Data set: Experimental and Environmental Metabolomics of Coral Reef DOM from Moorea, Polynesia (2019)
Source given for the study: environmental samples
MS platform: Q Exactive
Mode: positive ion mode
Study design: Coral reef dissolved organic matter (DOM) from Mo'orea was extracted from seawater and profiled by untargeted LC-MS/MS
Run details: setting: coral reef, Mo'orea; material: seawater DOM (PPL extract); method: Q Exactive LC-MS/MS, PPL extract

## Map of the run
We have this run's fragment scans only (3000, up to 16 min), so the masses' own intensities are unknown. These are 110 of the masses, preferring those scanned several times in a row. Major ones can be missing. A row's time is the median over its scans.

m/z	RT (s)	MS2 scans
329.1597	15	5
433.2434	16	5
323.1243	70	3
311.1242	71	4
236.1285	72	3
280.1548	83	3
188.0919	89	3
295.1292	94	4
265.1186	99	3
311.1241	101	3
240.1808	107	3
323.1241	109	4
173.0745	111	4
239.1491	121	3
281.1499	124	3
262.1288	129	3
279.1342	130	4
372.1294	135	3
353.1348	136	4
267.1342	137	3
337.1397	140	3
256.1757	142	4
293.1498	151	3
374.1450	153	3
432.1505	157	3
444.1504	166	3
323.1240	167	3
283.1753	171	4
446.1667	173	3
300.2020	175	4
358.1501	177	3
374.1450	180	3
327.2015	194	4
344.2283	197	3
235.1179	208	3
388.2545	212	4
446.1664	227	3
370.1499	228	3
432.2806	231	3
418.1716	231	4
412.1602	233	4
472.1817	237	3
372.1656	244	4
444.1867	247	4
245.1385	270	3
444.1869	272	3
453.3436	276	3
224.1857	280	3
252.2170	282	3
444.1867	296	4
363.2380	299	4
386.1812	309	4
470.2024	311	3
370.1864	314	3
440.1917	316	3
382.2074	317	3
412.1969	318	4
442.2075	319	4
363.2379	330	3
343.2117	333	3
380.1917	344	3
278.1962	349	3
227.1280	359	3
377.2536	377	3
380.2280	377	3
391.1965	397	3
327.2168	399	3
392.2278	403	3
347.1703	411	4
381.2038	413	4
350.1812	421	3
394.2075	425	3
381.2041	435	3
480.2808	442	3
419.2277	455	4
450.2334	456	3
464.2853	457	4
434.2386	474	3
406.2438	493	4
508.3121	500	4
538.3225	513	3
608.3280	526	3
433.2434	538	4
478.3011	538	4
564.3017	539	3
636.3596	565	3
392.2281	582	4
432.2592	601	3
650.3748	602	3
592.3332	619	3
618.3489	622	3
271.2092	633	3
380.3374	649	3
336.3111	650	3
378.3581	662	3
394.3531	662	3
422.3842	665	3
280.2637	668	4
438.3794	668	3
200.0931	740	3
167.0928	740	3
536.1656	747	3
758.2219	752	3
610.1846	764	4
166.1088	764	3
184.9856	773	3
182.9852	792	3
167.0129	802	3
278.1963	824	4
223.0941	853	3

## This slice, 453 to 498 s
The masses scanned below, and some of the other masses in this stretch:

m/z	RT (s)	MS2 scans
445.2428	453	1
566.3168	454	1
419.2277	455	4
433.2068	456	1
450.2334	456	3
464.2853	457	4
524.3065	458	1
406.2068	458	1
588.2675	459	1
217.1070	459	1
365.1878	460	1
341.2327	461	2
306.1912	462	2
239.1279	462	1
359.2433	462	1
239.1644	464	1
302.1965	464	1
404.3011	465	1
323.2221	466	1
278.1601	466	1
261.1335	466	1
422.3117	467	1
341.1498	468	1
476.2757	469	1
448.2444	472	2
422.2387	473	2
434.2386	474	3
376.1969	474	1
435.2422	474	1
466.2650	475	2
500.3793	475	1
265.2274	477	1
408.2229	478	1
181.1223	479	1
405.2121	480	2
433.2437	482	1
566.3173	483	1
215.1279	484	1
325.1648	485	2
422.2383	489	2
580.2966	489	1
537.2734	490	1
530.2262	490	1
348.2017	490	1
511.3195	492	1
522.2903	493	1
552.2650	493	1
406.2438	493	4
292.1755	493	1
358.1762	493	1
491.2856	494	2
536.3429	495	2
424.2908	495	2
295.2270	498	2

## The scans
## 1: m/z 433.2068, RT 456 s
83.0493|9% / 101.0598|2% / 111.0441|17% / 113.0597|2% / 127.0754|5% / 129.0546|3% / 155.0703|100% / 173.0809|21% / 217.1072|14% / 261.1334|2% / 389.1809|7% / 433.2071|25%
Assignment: Ion formula C20H33O10+; adduct and structure open. Estimated probability 0.94. Class: Carboxylic acids and derivatives.
Peaks: 83.0493: C5H7O+; 111.0441: C6H7O2+; 127.0754: C7H11O2+; 155.0703: C8H11O3+; 173.0809: C8H13O4+; 217.1072: C10H17O5+; 389.1809: C18H29O9+; 433.2071: precursor

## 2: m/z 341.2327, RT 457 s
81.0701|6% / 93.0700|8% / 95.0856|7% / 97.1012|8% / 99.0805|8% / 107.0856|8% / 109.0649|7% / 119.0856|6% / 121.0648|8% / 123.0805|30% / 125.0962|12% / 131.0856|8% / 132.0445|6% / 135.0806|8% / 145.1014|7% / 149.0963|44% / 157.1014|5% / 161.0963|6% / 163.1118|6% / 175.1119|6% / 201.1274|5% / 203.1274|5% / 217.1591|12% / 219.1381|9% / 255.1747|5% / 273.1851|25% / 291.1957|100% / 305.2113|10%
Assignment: Likely formula C19H32O5 ([M+H]+, ion C19H33O5+). Estimated probability 0.97.
Peaks: 81.0701: C6H9+; 93.0700: C7H9+; 95.0856: C7H11+; 97.1012: C7H13+; 99.0805: C6H11O+; 107.0856: C8H11+; 109.0649: C7H9O+; 119.0856: C9H11+; 121.0648: C8H9O+; 123.0805: C8H11O+; 125.0962: C8H13O+; 131.0856: C10H11+; 135.0806: C9H11O+; 145.1014: C11H13+; 149.0963: C10H13O+; 157.1014: C12H13+; 161.0963: C11H13O+; 163.1118: C11H15O+; 175.1119: C12H15O+; 203.1274: C10H19O4+; 255.1747: C18H23O+; 273.1851: C18H25O2+; 291.1957: C18H27O3+; 305.2113: C19H29O3+

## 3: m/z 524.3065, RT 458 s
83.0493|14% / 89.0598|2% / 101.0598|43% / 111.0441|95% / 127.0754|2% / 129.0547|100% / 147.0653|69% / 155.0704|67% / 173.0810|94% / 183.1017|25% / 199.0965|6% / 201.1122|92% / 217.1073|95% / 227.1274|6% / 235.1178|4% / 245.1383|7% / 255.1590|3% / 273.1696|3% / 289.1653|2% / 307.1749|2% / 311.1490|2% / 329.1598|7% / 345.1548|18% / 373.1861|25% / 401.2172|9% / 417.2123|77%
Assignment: Likely formula C24H42O11 ([M+NH4]+, ion C24H46NO11+). Estimated probability 0.96. Class: Carboxylic acids and derivatives.
Peaks: 83.0493: C5H7O+; 101.0598: C5H9O2+; 111.0441: C6H7O2+; 155.0704: C8H11O3+; 173.0810: C8H13O4+; 183.1017: C10H15O3+; 199.0965: C10H15O4+; 201.1122: C10H17O4+; 217.1073: C10H17O5+; 227.1274: C12H19O4+; 245.1383: C12H21O5+

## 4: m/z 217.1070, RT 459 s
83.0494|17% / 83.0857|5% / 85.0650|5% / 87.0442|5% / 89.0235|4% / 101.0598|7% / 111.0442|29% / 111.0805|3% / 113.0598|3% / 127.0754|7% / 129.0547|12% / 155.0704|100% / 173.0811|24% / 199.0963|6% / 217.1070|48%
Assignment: Ion formula C10H17O5+; adduct and structure open. Estimated probability 0.99.
Peaks: 83.0494: C5H7O+; 83.0857: C6H11+; 85.0650: C5H9O+; 87.0442: C4H7O2+; 89.0235: C3H5O3+; 101.0598: C5H9O2+; 111.0442: C6H7O2+; 127.0754: C7H11O2+; 155.0704: C8H11O3+; 173.0811: C8H13O4+; 199.0963: C10H15O4+; 217.1070: precursor

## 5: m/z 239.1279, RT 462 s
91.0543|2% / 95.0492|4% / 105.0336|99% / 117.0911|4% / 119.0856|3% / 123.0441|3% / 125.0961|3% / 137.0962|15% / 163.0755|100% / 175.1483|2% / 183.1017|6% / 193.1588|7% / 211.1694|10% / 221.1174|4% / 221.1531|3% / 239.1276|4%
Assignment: Likely formula C13H18O4 ([M+H]+, ion C13H19O4+). Estimated probability 0.95. Class: Benzene and substituted derivatives.
Peaks: 105.0336: C7H5O+; 137.0962: C9H13O+; 163.0755: C10H11O2+; 183.1017: C10H15O3+; 239.1276: precursor

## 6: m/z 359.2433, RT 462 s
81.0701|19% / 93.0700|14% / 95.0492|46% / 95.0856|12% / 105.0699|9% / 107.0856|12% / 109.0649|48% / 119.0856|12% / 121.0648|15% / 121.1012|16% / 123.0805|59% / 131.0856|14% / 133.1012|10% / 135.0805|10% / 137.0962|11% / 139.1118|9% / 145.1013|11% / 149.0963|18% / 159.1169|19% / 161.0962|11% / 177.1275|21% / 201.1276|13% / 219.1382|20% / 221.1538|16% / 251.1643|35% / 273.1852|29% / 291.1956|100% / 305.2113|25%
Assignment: Likely formula C19H34O6 ([M+H]+, ion C19H35O6+). Estimated probability 0.97. Class: Fatty Acyls.
Peaks: 81.0701: C6H9+; 93.0700: C7H9+; 95.0492: C6H7O+; 95.0856: C7H11+; 105.0699: C8H9+; 107.0856: C8H11+; 109.0649: C7H9O+; 119.0856: C9H11+; 121.0648: C8H9O+; 121.1012: C9H13+; 123.0805: C8H11O+; 131.0856: C10H11+; 133.1012: C10H13+; 135.0805: C9H11O+; 137.0962: C9H13O+; 139.1118: C9H15O+; 145.1013: C11H13+; 149.0963: C10H13O+; 159.1169: C12H15+; 161.0962: C11H13O+; 177.1275: C12H17O+; 273.1852: C18H25O2+; 291.1956: C18H27O3+; 305.2113: C19H29O3+

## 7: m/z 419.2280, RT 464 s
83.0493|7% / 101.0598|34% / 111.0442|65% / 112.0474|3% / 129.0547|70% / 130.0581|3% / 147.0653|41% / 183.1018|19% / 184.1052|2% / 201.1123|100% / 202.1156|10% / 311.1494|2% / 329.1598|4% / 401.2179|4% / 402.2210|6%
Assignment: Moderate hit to (AA-BD)2 linear, O=C(O)CCCCC(=O)OCCCCOC(=O)CCCCC(=O)OCCCCO; C20H34O9 as [M+H]+. The formula is firmer than the structure.
Peaks: 83.0493: C5H7O+; 101.0598: C5H9O2+; 111.0442: C6H7O2+; 183.1018: C10H15O3+; 201.1123: C10H17O4+; 329.1598: C16H25O7+; 401.2179: C20H33O8+

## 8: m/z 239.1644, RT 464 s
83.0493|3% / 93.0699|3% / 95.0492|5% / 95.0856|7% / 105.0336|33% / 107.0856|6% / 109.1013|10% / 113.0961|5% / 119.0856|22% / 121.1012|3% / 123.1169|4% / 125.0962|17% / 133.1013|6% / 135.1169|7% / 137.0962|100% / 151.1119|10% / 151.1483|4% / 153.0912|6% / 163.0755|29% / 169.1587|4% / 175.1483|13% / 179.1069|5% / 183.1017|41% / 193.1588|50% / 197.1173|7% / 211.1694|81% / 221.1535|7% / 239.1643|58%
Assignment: Ion formula C14H23O3+; adduct and structure open. Estimated probability 0.99.
Peaks: 95.0492: C6H7O+; 95.0856: C7H11+; 105.0336: C7H5O+; 107.0856: C8H11+; 109.1013: C8H13+; 113.0961: C7H13O+; 119.0856: C9H11+; 125.0962: C8H13O+; 133.1013: C10H13+; 135.1169: C10H15+; 137.0962: C9H13O+; 151.1119: C10H15O+; 151.1483: C11H19+; 153.0912: C9H13O2+; 175.1483: C13H19+; 179.1069: C11H15O2+; 183.1017: C10H15O3+; 193.1588: C13H21O+; 197.1173: C11H17O3+; 211.1694: C13H23O2+; 221.1535: C14H21O2+; 239.1643: precursor

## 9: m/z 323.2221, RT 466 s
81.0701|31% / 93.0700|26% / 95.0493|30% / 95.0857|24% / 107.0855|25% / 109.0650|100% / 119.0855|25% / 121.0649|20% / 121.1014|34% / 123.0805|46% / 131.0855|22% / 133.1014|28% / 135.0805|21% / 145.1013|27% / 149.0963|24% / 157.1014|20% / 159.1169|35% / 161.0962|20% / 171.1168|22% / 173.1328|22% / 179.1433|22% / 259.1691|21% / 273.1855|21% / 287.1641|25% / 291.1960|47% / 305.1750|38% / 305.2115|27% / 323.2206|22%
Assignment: Appears at about the same time as scan 6, and the two masses fit one molecule, C19H34O6, as [M+H]+ there and [M+H-2H2O]+ here. The ion is then C19H31O4+.
Peaks: 81.0701: C6H9+; 93.0700: C7H9+; 95.0493: C6H7O+; 95.0857: C7H11+; 107.0855: C8H11+; 109.0650: C7H9O+; 119.0855: C9H11+; 121.0649: C8H9O+; 121.1014: C9H13+; 123.0805: C8H11O+; 131.0855: C10H11+; 133.1014: C10H13+; 135.0805: C9H11O+; 145.1013: C11H13+; 149.0963: C10H13O+; 157.1014: C12H13+; 159.1169: C12H15+; 161.0962: C11H13O+; 171.1168: C13H15+; 173.1328: C13H17+; 179.1433: C12H19O+; 259.1691: C17H23O2+; 273.1855: C18H25O2+; 291.1960: C18H27O3+; 305.2115: C19H29O3+; 323.2206: precursor

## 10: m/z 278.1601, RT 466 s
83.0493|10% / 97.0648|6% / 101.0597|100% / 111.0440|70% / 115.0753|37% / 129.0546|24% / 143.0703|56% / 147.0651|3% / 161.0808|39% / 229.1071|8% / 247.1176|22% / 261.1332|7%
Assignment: Ion formula C12H24NO6+; adduct and structure open. Estimated probability 1.00. Class: Fatty Acyls.
Peaks: 83.0493: C5H7O+; 97.0648: C6H9O+; 101.0597: C5H9O2+; 111.0440: C6H7O2+; 115.0753: C6H11O2+; 143.0703: C7H11O3+; 161.0808: C7H13O4+; 229.1071: C11H17O5+; 247.1176: C11H19O6+; 261.1332: C12H21O6+

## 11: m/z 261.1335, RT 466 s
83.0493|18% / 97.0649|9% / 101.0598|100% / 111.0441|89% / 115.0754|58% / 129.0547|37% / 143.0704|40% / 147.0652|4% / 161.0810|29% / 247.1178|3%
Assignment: Likely formula C12H20O6 ([M+H]+, ion C12H21O6+). Estimated probability 0.90.
Peaks: 83.0493: C5H7O+; 97.0649: C6H9O+; 101.0598: C5H9O2+; 111.0441: C6H7O2+; 115.0754: C6H11O2+; 143.0704: C7H11O3+; 161.0810: C7H13O4+

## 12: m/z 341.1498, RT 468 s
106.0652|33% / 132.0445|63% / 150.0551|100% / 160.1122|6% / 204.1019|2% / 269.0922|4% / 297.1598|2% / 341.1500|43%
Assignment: Likely formula C19H20N2O4 ([M+H]+, ion C19H21N2O4+). Estimated probability 0.76. Class: Benzene and substituted derivatives.
Peaks: 106.0652: C7H8N+; 132.0445: C8H6NO+; 150.0551: C8H8NO2+; 160.1122: C11H14N+; 269.0922: C15H13N2O3+; 341.1500: precursor

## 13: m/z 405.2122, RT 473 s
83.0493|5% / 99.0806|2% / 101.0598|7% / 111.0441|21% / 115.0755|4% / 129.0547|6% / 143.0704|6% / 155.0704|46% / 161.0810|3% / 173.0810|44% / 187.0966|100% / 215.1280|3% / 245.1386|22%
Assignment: Likely formula C19H32O9 ([M+H]+, ion C19H33O9+). Estimated probability 0.97.
Peaks: 83.0493: C5H7O+; 101.0598: C5H9O2+; 111.0441: C6H7O2+; 143.0704: C7H11O3+; 155.0704: C8H11O3+; 173.0810: C8H13O4+; 187.0966: C9H15O4+; 245.1386: C12H21O5+

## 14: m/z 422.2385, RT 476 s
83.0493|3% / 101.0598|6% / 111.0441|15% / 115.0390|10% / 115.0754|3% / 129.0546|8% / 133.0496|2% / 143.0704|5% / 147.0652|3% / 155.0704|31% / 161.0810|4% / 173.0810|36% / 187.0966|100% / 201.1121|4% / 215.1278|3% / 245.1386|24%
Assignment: Likely formula C19H32O9 ([M+NH4]+, ion C19H36NO9+). Estimated probability 0.98.
Peaks: 101.0598: C5H9O2+; 111.0441: C6H7O2+; 115.0390: C5H7O3+; 143.0704: C7H11O3+; 155.0704: C8H11O3+; 161.0810: C7H13O4+; 173.0810: C8H13O4+; 187.0966: C9H15O4+; 201.1121: C10H17O4+; 245.1386: C12H21O5+

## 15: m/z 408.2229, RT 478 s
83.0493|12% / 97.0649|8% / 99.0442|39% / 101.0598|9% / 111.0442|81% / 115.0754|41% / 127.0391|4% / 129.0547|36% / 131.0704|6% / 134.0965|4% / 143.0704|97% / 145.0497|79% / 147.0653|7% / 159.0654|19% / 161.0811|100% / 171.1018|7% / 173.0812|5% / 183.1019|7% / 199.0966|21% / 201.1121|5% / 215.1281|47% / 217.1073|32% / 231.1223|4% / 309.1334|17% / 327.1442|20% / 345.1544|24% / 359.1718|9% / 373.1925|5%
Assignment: Likely formula C18H30O9 ([M+NH4]+, ion C18H34NO9+). Estimated probability 1.00.
Peaks: 83.0493: C5H7O+; 97.0649: C6H9O+; 99.0442: C5H7O2+; 101.0598: C5H9O2+; 111.0442: C6H7O2+; 115.0754: C6H11O2+; 127.0391: C6H7O3+; 131.0704: C6H11O3+; 143.0704: C7H11O3+; 145.0497: C6H9O4+; 159.0654: C7H11O4+; 161.0811: C7H13O4+; 171.1018: C9H15O3+; 173.0812: C8H13O4+; 183.1019: C10H15O3+; 199.0966: C10H15O4+; 201.1121: C10H17O4+; 215.1281: C11H19O4+; 217.1073: C10H17O5+; 231.1223: C11H19O5+; 309.1334: C16H21O6+; 327.1442: C16H23O7+; 345.1544: C16H25O8+

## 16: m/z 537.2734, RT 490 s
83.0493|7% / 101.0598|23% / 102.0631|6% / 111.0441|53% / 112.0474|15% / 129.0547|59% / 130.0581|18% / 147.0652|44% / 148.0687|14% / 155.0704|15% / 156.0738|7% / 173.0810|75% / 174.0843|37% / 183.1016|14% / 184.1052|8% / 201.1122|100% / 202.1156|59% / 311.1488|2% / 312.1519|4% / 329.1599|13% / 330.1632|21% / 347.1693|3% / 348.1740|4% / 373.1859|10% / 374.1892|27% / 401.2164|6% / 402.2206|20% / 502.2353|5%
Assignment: Likely formula C24H38O12 ([M+NH4]+, ion C24H42NO12+). Estimated probability 0.93. Class: Carboxylic acids and derivatives. What was isolated is the M+1 isotope of that ion.

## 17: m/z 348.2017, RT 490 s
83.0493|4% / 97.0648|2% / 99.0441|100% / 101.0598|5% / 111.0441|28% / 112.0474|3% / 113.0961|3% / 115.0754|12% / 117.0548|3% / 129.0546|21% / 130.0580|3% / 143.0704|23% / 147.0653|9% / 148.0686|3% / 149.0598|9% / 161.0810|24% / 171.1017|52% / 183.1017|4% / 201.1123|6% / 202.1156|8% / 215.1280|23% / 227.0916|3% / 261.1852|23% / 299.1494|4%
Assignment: Likely formula C16H26O7 ([M+NH4]+, ion C16H30NO7+). Estimated probability 0.98.
Peaks: 83.0493: C5H7O+; 99.0441: C5H7O2+; 101.0598: C5H9O2+; 111.0441: C6H7O2+; 115.0754: C6H11O2+; 143.0704: C7H11O3+; 149.0598: C9H9O2+; 161.0810: C7H13O4+; 171.1017: C9H15O3+; 201.1123: C10H17O4+; 215.1280: C11H19O4+; 299.1494: C15H23O6+

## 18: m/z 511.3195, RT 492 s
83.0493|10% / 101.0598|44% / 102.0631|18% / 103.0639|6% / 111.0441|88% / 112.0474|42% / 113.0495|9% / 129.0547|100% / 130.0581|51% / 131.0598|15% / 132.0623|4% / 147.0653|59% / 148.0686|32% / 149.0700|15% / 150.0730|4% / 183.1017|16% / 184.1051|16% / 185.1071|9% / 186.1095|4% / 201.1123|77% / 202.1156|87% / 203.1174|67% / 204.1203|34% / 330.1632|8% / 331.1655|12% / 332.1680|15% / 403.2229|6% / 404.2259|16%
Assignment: Fragments with one fitting formula: 111.0441 C6H7O2+, 101.0598 C5H9O2+, 83.0493 C5H7O+. No formula scored well. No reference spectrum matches.

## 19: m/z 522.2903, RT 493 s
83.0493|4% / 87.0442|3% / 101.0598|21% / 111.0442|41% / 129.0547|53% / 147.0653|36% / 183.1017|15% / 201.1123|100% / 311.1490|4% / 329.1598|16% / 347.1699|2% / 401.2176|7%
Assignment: Likely formula C24H40O11 ([M+NH4]+, ion C24H44NO11+). Estimated probability 0.85.
Peaks: 83.0493: C5H7O+; 101.0598: C5H9O2+; 111.0442: C6H7O2+; 183.1017: C10H15O3+; 201.1123: C10H17O4+; 329.1598: C16H25O7+; 401.2176: C20H33O8+

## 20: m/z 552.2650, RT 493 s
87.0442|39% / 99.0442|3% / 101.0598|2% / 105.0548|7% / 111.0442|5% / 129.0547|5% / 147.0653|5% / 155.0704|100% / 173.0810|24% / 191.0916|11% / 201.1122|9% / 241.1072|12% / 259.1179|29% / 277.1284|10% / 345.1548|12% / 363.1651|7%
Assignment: [M+NH4]+ of C24H38O13, probably CC(O)CC(=O)OC(C)CC(=O)OC(C)CC(=O)OC(C)CC(=O)OC(C)CC(=O)OC(C)CC(=O)O. Estimated probability 0.76. Class: Carboxylic acids and derivatives.
Peaks: 87.0442: C4H7O2+; 105.0548: C4H9O3+; 111.0442: C6H7O2+; 155.0704: C8H11O3+; 173.0810: C8H13O4+; 191.0916: C8H15O5+; 201.1122: C10H17O4+; 241.1072: C12H17O5+; 259.1179: C12H19O6+; 277.1284: C12H21O7+; 345.1548: C16H25O8+; 363.1651: C16H27O9+
Candidates for C24H38O13 [M+NH4]+, with the chance of each: CC(O)CC(=O)OC(C)CC(=O)OC(C)CC(=O)OC(C)CC(=O)OC(C)CC(=O)OC(C)CC(=O)O: 0.76; not listed: 0.24

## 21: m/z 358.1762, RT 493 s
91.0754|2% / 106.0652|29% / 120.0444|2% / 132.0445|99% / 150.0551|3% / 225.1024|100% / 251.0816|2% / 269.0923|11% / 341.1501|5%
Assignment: Ion formula probably C19H24N3O4+. Estimated probability 0.64.
Peaks: 106.0652: C7H8N+; 132.0445: C8H6NO+; 225.1024: C14H13N2O+; 269.0923: C15H13N2O3+; 341.1501: C19H21N2O4+
Candidates for C19H20N2O4 [M+NH4]+, with the chance of each: O=C=Nc1ccc(Cc2ccc(NC(=O)OCCCCO)cc2)cc1 (in silico): 0.12; CCOCCOC(=O)Nc1ccc(Cc2ccc(N=C=O)cc2)cc1: 0.04; not listed: 0.84

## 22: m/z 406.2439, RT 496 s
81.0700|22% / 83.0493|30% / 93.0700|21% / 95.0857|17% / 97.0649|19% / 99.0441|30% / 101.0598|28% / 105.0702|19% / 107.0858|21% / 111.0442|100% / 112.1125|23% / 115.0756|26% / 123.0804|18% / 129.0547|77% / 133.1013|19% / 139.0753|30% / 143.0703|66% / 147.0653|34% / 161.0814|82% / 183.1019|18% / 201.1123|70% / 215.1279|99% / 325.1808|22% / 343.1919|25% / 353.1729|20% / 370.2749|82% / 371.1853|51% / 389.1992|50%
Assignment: Fragments with one fitting formula: 161.0814 C7H13O4+, 143.0703 C7H11O3+, 133.1013 C10H13+, 123.0804 C8H11O+, 115.0756 C6H11O2+, 112.1125 C7H14N+, 111.0442 C6H7O2+, 107.0858 C8H11+, 105.0702 C8H9+, 101.0598 C5H9O2+, 99.0441 C5H7O2+, 97.0649 C6H9O+, 95.0857 C7H11+, 93.0700 C7H9+, 83.0493 C5H7O+, 81.0700 C6H9+. Candidate ion formulas, none certain: C19H36NO8+ 0.45. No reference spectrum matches.

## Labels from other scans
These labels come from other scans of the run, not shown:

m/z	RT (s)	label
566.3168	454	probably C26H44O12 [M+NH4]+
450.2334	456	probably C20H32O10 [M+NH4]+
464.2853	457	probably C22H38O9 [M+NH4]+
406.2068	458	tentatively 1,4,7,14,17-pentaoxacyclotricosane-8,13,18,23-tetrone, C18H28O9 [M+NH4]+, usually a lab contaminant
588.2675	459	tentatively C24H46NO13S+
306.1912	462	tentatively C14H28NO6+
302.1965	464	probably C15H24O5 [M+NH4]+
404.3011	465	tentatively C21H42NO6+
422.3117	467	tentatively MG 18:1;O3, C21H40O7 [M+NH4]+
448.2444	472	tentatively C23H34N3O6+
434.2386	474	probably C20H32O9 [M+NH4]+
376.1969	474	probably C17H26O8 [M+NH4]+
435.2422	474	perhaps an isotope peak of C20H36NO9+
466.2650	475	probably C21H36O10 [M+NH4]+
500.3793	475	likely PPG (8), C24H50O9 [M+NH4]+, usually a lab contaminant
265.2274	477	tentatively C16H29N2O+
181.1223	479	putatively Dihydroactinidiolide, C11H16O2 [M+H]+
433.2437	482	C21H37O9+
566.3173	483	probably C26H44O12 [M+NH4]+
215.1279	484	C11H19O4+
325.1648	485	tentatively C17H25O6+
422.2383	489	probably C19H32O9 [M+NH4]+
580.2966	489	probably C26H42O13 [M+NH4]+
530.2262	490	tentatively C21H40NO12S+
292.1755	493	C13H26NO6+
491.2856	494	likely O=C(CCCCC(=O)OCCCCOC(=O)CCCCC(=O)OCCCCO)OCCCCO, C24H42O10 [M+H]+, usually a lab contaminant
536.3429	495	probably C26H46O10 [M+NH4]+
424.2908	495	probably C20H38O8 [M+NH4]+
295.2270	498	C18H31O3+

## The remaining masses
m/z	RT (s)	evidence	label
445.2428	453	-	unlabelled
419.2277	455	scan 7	tentatively (AA-BD)2 linear or an isomer, C20H34O9 [M+H]+, usually a lab contaminant
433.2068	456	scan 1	C20H33O10+
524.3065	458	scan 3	probably C24H42O11 [M+NH4]+
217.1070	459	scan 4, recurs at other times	C10H17O5+ (perhaps background, or a peak's tail)
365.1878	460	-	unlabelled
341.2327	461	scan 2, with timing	probably [M+H-H2O]+ of the molecule that gives 359.2433 (C19H34O6)
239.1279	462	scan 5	probably C13H18O4 [M+H]+
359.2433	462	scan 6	probably C19H34O6 [M+H]+
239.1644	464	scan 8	C14H23O3+
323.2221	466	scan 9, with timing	probably [M+H-2H2O]+ of the molecule that gives 359.2433 (C19H34O6)
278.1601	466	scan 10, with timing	probably [M+NH4]+ of the molecule that gives 261.1335 (C12H20O6)
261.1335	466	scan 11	probably C12H20O6 [M+H]+
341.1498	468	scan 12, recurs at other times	probably C19H20N2O4 [M+H]+ (perhaps background, or a peak's tail)
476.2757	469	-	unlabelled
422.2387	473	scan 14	probably C19H32O9 [M+NH4]+
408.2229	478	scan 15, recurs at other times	probably C18H30O9 [M+NH4]+ (perhaps background, or a peak's tail)
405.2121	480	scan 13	probably C19H32O9 [M+H]+
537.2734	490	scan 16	perhaps an isotope peak of C24H42NO12+
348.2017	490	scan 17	probably C16H26O7 [M+NH4]+
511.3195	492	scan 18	unlabelled
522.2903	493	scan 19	probably C24H40O11 [M+NH4]+
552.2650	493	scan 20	likely CC(O)CC(=O)OC(C)CC(=O)OC(C)CC(=O)OC(C)CC(=O)OC(C)CC(=O)OC(C)CC(=O)O, C24H38O13 [M+NH4]+, usually a lab contaminant
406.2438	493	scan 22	unlabelled
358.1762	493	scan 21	tentatively C19H24N3O4+

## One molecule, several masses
- At 462 s, 3 masses probably come from one molecule, C19H34O6: 359.2433 [M+H]+, 341.2327 [M+H-H2O]+ and 323.2221 [M+H-2H2O]+.
- At 466 s, 2 masses probably come from one molecule, C12H20O6: 261.1335 [M+H]+ and 278.1601 [M+NH4]+.